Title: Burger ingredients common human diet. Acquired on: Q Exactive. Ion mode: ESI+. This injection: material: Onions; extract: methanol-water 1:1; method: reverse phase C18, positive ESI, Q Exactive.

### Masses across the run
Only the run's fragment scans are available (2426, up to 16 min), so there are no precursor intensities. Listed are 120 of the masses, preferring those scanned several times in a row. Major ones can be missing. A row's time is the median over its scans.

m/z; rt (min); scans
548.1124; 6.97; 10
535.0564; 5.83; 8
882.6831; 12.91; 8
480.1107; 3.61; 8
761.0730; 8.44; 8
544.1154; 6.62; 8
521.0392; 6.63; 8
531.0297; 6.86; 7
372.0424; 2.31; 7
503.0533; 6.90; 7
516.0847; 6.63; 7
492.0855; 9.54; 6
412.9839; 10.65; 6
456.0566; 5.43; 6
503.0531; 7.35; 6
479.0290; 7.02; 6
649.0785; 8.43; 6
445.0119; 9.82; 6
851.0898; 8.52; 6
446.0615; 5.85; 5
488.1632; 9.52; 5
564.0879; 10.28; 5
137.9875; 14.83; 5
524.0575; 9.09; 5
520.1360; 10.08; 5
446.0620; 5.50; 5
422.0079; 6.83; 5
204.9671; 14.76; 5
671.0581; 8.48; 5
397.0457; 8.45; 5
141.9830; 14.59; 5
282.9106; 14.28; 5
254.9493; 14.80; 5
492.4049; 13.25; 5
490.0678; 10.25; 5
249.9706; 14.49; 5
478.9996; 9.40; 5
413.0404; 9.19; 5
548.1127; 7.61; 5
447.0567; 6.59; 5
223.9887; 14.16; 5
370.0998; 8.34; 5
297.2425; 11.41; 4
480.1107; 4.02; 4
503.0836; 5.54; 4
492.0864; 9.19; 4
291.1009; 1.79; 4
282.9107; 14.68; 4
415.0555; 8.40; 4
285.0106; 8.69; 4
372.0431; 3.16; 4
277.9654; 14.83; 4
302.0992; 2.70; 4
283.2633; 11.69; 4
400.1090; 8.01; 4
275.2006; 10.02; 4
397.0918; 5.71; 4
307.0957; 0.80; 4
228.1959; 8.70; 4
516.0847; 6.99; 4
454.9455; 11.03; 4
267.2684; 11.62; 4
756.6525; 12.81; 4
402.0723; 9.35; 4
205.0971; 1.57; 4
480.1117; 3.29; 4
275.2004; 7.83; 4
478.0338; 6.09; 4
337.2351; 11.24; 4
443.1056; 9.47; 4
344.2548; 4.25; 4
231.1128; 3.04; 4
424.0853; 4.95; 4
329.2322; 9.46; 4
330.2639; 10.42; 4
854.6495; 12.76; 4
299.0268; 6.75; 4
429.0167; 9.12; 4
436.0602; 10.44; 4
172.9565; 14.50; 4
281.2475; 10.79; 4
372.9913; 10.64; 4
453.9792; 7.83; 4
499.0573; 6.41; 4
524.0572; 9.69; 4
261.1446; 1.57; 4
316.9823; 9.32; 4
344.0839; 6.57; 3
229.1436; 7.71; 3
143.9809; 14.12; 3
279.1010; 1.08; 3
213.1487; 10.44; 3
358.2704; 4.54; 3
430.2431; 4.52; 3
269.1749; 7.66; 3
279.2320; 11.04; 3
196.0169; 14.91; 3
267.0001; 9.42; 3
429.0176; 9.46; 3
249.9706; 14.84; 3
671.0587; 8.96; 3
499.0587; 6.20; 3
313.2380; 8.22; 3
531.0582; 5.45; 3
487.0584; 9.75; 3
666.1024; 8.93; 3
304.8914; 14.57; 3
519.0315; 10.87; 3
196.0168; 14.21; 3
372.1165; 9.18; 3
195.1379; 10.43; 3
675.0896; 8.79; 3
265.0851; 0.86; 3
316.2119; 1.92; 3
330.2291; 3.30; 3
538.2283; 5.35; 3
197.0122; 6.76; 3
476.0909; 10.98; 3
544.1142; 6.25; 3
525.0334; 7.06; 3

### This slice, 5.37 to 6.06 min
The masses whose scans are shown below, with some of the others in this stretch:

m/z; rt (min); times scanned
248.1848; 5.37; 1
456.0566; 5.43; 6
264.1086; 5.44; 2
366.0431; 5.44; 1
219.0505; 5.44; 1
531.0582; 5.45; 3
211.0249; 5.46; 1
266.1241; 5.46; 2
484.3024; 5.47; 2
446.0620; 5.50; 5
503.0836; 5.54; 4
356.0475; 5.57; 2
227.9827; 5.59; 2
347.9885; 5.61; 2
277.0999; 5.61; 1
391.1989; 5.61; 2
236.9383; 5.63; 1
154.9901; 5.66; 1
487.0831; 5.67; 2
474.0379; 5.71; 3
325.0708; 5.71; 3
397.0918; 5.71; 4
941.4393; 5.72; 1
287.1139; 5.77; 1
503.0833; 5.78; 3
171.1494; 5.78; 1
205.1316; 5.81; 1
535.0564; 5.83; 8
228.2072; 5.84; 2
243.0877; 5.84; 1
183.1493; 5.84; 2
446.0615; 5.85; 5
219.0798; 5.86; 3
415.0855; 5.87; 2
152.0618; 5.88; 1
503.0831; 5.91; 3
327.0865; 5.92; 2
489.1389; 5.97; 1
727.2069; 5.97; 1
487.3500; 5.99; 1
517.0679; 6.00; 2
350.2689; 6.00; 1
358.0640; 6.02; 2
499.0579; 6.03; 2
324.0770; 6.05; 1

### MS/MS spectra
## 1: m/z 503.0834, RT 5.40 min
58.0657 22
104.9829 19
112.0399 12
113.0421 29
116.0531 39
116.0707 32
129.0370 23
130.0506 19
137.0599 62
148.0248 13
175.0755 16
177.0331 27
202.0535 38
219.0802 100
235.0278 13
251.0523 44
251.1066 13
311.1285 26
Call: By mass alone: 130.0506 C5H8NO3+, 116.0707 C5H10NO2+, 112.0399 C5H6NO2+, 58.0657 C3H8N+. Formula: undetermined. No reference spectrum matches.

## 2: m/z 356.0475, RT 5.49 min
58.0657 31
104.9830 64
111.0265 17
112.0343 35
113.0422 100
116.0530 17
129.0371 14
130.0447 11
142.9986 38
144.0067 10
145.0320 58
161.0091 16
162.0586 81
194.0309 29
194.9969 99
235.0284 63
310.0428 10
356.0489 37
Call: By mass alone: 58.0657 C3H8N+. Formula: undetermined. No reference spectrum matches.

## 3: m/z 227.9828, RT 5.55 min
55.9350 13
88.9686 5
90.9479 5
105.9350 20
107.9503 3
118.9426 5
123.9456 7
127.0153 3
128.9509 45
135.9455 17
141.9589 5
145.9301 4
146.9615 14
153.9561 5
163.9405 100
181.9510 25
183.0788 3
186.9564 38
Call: Likely inorganic or metal-containing ion.

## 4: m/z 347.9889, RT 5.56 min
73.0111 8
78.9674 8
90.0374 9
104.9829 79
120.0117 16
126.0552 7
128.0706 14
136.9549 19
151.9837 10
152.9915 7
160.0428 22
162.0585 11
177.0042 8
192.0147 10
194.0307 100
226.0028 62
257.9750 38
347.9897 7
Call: By mass alone: 126.0552 C6H8NO2+. Formula: undetermined. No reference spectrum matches.

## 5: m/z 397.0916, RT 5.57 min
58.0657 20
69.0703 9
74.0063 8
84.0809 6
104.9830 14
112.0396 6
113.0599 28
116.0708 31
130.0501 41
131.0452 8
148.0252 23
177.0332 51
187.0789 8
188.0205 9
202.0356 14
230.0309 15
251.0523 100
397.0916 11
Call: By mass alone: 130.0501 C5H8NO3+, 116.0708 C5H10NO2+, 113.0599 C6H9O2+, 112.0396 C5H6NO2+, 84.0809 C5H10N+, 69.0703 C5H9+, 58.0657 C3H8N+. Formula: undetermined. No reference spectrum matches.

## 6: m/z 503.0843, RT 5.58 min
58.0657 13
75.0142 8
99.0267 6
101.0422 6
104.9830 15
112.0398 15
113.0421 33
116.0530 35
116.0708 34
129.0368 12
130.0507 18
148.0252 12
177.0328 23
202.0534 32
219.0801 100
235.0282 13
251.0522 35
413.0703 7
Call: By mass alone: 130.0507 C5H8NO3+, 116.0708 C5H10NO2+, 112.0398 C5H6NO2+, 58.0657 C3H8N+. Formula: undetermined. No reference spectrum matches.

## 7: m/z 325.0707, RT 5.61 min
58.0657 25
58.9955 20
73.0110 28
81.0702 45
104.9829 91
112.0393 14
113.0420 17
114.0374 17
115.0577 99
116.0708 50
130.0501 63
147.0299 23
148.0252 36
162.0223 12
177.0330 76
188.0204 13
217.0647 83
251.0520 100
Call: By mass alone: 130.0501 C5H8NO3+, 116.0708 C5H10NO2+, 112.0393 C5H6NO2+, 81.0702 C6H9+, 58.0657 C3H8N+. Formula: undetermined. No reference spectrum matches.

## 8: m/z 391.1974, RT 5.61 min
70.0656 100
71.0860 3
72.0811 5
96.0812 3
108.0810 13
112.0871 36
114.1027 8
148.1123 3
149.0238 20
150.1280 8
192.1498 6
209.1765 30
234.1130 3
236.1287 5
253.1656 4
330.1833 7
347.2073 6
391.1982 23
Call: Ion formula probably C19H27N4O5+. This spectrum alone may not be enough to confirm it.
Peaks: 70.0656 = C4H8N+; 72.0811 = C4H10N+; 108.0810 = C7H10N+; 112.0871 = C5H10N3+; 114.1027 = C5H12N3+; 149.0238 = C8H5O3+; 150.1280 = C10H16N+; 192.1498 = C11H18N3+; 209.1765 = C11H21N4+; 236.1287 = C13H18NO3+; 253.1656 = C12H21N4O2+; 347.2073 = C18H27N4O3+ (CO2 lost); 391.1982 = C19H27N4O5+ (precursor)

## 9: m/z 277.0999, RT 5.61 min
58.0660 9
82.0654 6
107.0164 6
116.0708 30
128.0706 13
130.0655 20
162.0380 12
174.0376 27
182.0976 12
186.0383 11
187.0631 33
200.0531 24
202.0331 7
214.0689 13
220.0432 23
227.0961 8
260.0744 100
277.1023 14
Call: Likely formula C14H16N2O2S ([M+H]+, ion C14H17N2O2S+).
Peaks: 58.0660 = C3H8N+; 82.0654 = C5H8N+; 107.0164 = C3H7O2S+; 116.0708 = C5H10NO2+; 128.0706 = C6H10NO2+; 130.0655 = C9H8N+; 162.0380 = C9H8NS+; 174.0376 = C10H8NS+; 182.0976 = C13H12N+ (CH5NO2S lost); 186.0383 = C11H8NS+ (C3H9NO2 lost); 187.0631 = C11H9NO2+•; 200.0531 = C12H10NS+ (C2H7NO2 lost); 202.0331 = C11H8NOS+ (C3H9NO lost); 214.0689 = C13H12NS+ (CH5NO2 lost); 220.0432 = C11H10NO2S+ (C3H7N lost); 260.0744 = C14H14NO2S+ (NH3 lost); 277.1023 = C14H17N2O2S+ (precursor)

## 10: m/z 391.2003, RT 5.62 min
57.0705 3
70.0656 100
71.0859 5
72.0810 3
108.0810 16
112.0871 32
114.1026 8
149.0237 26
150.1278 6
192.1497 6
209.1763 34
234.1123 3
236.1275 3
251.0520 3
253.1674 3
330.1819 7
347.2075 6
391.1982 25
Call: By mass alone: 150.1278 C10H16N+, 114.1026 C5H12N3+, 112.0871 C5H10N3+, 108.0810 C7H10N+, 70.0656 C4H8N+. Formula: undetermined. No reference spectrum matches.

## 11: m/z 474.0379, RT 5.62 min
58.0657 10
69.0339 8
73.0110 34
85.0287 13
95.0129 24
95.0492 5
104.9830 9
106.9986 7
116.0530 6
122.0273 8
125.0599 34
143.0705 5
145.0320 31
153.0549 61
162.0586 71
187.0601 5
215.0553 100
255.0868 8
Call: By mass alone: 153.0549 C8H9O3+, 143.0705 C7H11O3+, 125.0599 C7H9O2+, 95.0492 C6H7O+, 95.0129 C5H3O2+, 85.0287 C4H5O2+, 69.0339 C4H5O+, 58.0657 C3H8N+. Formula: undetermined. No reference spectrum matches.

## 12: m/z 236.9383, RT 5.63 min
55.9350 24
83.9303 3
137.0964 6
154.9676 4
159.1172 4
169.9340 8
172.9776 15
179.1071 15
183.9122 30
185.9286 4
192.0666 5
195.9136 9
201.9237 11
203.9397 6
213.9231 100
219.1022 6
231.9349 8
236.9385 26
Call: Likely inorganic or metal-containing ion.

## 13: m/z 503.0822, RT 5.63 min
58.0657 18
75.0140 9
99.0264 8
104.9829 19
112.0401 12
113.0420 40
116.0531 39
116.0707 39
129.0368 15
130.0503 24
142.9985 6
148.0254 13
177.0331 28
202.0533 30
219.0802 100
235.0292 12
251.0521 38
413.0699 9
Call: By mass alone: 130.0503 C5H8NO3+, 116.0707 C5H10NO2+, 112.0401 C5H6NO2+, 58.0657 C3H8N+. Formula: undetermined. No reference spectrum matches.

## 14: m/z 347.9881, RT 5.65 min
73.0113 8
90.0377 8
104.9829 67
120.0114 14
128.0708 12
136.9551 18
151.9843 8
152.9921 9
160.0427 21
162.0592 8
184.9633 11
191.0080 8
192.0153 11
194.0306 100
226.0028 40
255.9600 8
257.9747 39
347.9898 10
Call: By mass alone: 128.0708 C6H10NO2+. Formula: undetermined. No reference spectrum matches.

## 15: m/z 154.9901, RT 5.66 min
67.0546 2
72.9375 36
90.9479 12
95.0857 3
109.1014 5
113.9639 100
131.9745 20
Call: Likely inorganic or metal-containing ion.

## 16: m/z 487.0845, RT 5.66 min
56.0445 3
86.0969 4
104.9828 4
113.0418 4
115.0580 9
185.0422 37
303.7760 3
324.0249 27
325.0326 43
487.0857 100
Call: [M+Na]+ of C21H20O12; a weak lead is Hyperoside, O=c1c(OC2OC(CO)C(O)C(O)C2O)c(-c2ccc(O)c(O)c2)oc2cc(O)cc(O)c12 or something close to it.
Peaks: 104.9828 = C2HO5+; 185.0422 = C6H10NaO5+; 324.0249 = C15H9NaO7+•; 325.0326 = C15H10NaO7+; 487.0857 = C21H20NaO12+ (precursor)

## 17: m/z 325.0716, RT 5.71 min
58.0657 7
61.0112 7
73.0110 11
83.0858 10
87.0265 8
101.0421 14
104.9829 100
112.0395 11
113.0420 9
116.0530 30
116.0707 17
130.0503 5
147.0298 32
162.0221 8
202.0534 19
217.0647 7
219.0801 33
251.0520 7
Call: Ion formula probably C18H13O6+. May be an in-source fragment.

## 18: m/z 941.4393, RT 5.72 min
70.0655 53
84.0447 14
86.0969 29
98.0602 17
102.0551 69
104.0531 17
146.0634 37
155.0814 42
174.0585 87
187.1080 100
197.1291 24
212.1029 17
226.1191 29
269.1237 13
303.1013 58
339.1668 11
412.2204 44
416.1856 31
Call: Ion formula probably C40H65N10O14S+.
Peaks: 70.0655 = C4H8N+; 84.0447 = C4H6NO+; 86.0969 = C5H12N+; 98.0602 = C5H8NO+; 102.0551 = C4H8NO2+; 104.0531 = C4H10NS+; 146.0634 = C6H12NOS+; 155.0814 = C7H11N2O2+; 174.0585 = C7H12NO2S+; 187.1080 = C8H15N2O3+; 212.1029 = C9H14N3O3+

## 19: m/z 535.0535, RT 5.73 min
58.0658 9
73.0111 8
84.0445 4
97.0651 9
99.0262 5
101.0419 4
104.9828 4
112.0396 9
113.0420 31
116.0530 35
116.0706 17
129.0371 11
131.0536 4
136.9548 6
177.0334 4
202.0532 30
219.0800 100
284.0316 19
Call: By mass alone: 116.0706 C5H10NO2+, 112.0396 C5H6NO2+, 97.0651 C6H9O+, 58.0658 C3H8N+. Candidate ion formulas, none certain: C17H20N4O12PS+ 0.39. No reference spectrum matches.

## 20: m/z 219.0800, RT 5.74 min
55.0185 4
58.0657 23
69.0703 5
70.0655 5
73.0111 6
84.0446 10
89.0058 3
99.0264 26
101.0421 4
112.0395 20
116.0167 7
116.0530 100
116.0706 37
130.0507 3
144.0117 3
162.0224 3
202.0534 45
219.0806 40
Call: The ion is C8H15N2O3S+.
Peaks: 58.0657 = C3H8N+; 69.0703 = C5H9+; 70.0655 = C4H8N+; 73.0111 = C3H5S+; 84.0446 = C4H6NO+; 99.0264 = C5H7S+; 101.0421 = C5H9S+; 112.0395 = C5H6NO2+; 116.0167 = C4H6NOS+; 116.0530 = C5H10NS+; 116.0706 = C5H10NO2+; 202.0534 = C8H12NO3S+ (NH3 lost); 219.0806 = C8H15N2O3S+ (precursor)

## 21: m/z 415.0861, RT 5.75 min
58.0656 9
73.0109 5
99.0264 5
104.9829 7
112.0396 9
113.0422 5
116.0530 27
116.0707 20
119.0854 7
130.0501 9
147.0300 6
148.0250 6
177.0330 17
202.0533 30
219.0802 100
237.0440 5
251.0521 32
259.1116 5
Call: By mass alone: 130.0501 C5H8NO3+, 119.0854 C9H11+, 116.0707 C5H10NO2+, 112.0396 C5H6NO2+, 58.0656 C3H8N+. Formula: undetermined. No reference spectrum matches.

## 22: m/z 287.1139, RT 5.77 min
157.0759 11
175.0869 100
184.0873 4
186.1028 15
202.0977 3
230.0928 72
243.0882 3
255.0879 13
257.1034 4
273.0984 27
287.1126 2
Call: Likely formula C14H14N4O3 ([M+H]+, ion C14H15N4O3+). Class: Pteridines and derivatives.
Peaks: 157.0759 = C10H9N2+; 175.0869 = C10H11N2O+; 184.0873 = C11H10N3+; 186.1028 = C11H12N3+; 230.0928 = C12H12N3O2+ (C2H3NO lost); 255.0879 = C13H11N4O2+ (CH4O lost); 257.1034 = C13H13N4O2+ (CH2O lost); 273.0984 = C13H13N4O3+ (CH2 lost); 287.1126 = C14H15N4O3+ (precursor)
Candidates for C14H14N4O3 [M+H]+, with the chance of each: 10-(methoxymethyl)-7,8-dimethylbenzo[g]pteridine-2,4-dione, COCn1c2nc(=O)[nH]c(=O)c-2nc2cc(C)c(C)cc21 (0.32); 10-(2-hydroxyethyl)-7,8-dimethylbenzo[g]pteridine-2,4-dione, Cc1cc2nc3c(=O)[nH]c(=O)nc-3n(CCO)c2cc1C (0.08); COCn1c(=O)nc(O)c2nc3cc(C)c(C)cc3nc21 (in silico) (0.04); Cc1cc2c(cc1C)[n+]([O-])c1c(=O)n(C)c(=O)nc-1n2C (0.03); something else (0.53)

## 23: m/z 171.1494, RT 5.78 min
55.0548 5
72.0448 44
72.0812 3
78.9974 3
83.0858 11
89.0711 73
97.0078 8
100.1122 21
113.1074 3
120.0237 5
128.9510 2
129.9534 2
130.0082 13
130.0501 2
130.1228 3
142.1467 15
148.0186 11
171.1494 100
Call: [M+H]+ of C9H18N2O; best candidate, uncertain: 3-Cyclohexyl-1,1-dimethylurea, CN(C)C(=O)NC1CCCCC1.
Peaks: 55.0548 = C4H7+; 72.0448 = C3H6NO+ (C6H13N lost); 83.0858 = C6H11+ (C3H8N2O lost); 89.0711 = C3H9N2O+ (C6H10 lost); 100.1122 = C6H14N+ (C3H5NO lost); 113.1074 = C6H13N2+ (C3H6O lost); 171.1494 = C9H19N2O+ (precursor)
Candidates for C9H18N2O [M+H]+, with the chance of each: 3-Cyclohexyl-1,1-dimethylurea, CN(C)C(=O)NC1CCCCC1 (0.62); something else (0.38)

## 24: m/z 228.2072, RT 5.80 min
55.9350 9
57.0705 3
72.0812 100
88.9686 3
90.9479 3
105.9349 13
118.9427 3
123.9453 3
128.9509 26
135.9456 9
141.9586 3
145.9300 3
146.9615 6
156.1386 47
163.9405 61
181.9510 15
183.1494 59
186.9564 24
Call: Ion formula probably C12H26N3O+. This scan alone may not settle the call.
Peaks: 72.0812 = C4H10N+; 156.1386 = C9H18NO+ (C3H8N2 lost); 183.1494 = C10H19N2O+ (C2H7N lost)

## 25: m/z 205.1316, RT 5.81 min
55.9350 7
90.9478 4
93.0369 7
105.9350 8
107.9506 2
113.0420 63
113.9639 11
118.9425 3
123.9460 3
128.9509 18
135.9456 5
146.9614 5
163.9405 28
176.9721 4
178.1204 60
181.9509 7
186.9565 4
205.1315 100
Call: The ion is C10H18N2NaO+. This ion alone may not settle the call.

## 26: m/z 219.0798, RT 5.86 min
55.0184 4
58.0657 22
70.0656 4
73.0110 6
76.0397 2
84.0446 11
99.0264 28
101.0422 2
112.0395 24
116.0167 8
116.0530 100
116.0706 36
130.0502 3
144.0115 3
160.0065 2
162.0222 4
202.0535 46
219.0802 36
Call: The ion is C8H15N2O3S+.
Peaks: 55.0184 = C3H3O+; 58.0657 = C3H8N+; 70.0656 = C4H8N+; 73.0110 = C3H5S+; 84.0446 = C4H6NO+; 99.0264 = C5H7S+; 112.0395 = C5H6NO2+; 116.0167 = C4H6NOS+; 116.0530 = C5H10NS+; 116.0706 = C5H10NO2+; 202.0535 = C8H12NO3S+ (NH3 lost); 219.0802 = C8H15N2O3S+ (precursor)

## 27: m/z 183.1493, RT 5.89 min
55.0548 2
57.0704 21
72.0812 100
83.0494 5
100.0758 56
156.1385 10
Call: The ion is C10H19N2O+.
Peaks: 57.0704 = C4H9+; 72.0812 = C4H10N+; 83.0494 = C5H7O+; 100.0758 = C5H10NO+ (C5H9N lost); 156.1385 = C9H18NO+ (HCN lost)

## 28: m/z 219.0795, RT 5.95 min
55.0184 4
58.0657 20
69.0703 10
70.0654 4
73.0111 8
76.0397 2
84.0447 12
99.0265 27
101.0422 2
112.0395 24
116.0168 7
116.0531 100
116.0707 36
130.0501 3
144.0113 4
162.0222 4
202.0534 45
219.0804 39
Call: The ion is C8H15N2O3S+.
Peaks: 58.0657 = C3H8N+; 69.0703 = C5H9+; 70.0654 = C4H8N+; 73.0111 = C3H5S+; 84.0447 = C4H6NO+; 99.0265 = C5H7S+; 112.0395 = C5H6NO2+; 116.0168 = C4H6NOS+; 116.0531 = C5H10NS+; 116.0707 = C5H10NO2+; 162.0222 = C5H8NO3S+ (C3H7N lost); 202.0534 = C8H12NO3S+ (NH3 lost); 219.0804 = C8H15N2O3S+ (precursor)

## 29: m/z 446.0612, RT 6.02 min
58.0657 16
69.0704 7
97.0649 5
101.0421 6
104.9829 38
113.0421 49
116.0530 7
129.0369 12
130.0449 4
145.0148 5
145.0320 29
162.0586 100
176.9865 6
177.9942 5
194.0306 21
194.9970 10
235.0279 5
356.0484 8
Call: By mass alone: 69.0704 C5H9+, 58.0657 C3H8N+. Formula: undetermined. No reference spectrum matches.

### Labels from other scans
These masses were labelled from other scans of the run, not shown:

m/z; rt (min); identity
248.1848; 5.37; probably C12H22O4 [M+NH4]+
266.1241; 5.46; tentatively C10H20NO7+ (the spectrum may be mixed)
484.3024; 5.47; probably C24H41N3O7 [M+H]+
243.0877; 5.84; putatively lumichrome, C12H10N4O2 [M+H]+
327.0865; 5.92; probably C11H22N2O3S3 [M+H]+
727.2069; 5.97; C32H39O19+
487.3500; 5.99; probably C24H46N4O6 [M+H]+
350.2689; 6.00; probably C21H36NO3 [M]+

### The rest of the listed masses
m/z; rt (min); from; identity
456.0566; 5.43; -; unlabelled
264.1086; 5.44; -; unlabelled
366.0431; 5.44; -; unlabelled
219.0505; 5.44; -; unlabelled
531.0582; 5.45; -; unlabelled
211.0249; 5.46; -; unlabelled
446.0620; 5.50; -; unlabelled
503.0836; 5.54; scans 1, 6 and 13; unlabelled
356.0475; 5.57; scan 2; unlabelled
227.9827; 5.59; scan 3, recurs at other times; probably an inorganic or metal-containing ion (perhaps background, or a peak's tail)
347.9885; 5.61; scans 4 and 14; unlabelled
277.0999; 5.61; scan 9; probably C14H16N2O2S [M+H]+
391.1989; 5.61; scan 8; tentatively C19H27N4O5+
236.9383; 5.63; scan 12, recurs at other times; probably an inorganic or metal-containing ion (perhaps background, or a peak's tail)
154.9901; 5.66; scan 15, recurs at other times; probably an inorganic or metal-containing ion (perhaps background, or a peak's tail)
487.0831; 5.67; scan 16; tentatively Hyperoside or an isomer, C21H20O12 [M+Na]+
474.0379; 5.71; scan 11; unlabelled
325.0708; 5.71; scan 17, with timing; tentatively C18H13O6+, though it may just be [M+K]+ of the molecule that gives 287.1139 (C14H14N4O3)
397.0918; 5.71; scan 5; unlabelled
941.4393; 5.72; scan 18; tentatively C40H65N10O14S+
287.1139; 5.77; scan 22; probably C14H14N4O3 [M+H]+
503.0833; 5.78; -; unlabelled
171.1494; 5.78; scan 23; tentatively 3-Cyclohexyl-1,1-dimethylurea, C9H18N2O [M+H]+
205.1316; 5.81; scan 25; probably C10H18N2NaO+
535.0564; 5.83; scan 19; unlabelled
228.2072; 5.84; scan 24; tentatively C12H26N3O+
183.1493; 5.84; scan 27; C10H19N2O+
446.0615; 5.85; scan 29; unlabelled
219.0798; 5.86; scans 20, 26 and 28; C8H15N2O3S+
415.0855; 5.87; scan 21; unlabelled
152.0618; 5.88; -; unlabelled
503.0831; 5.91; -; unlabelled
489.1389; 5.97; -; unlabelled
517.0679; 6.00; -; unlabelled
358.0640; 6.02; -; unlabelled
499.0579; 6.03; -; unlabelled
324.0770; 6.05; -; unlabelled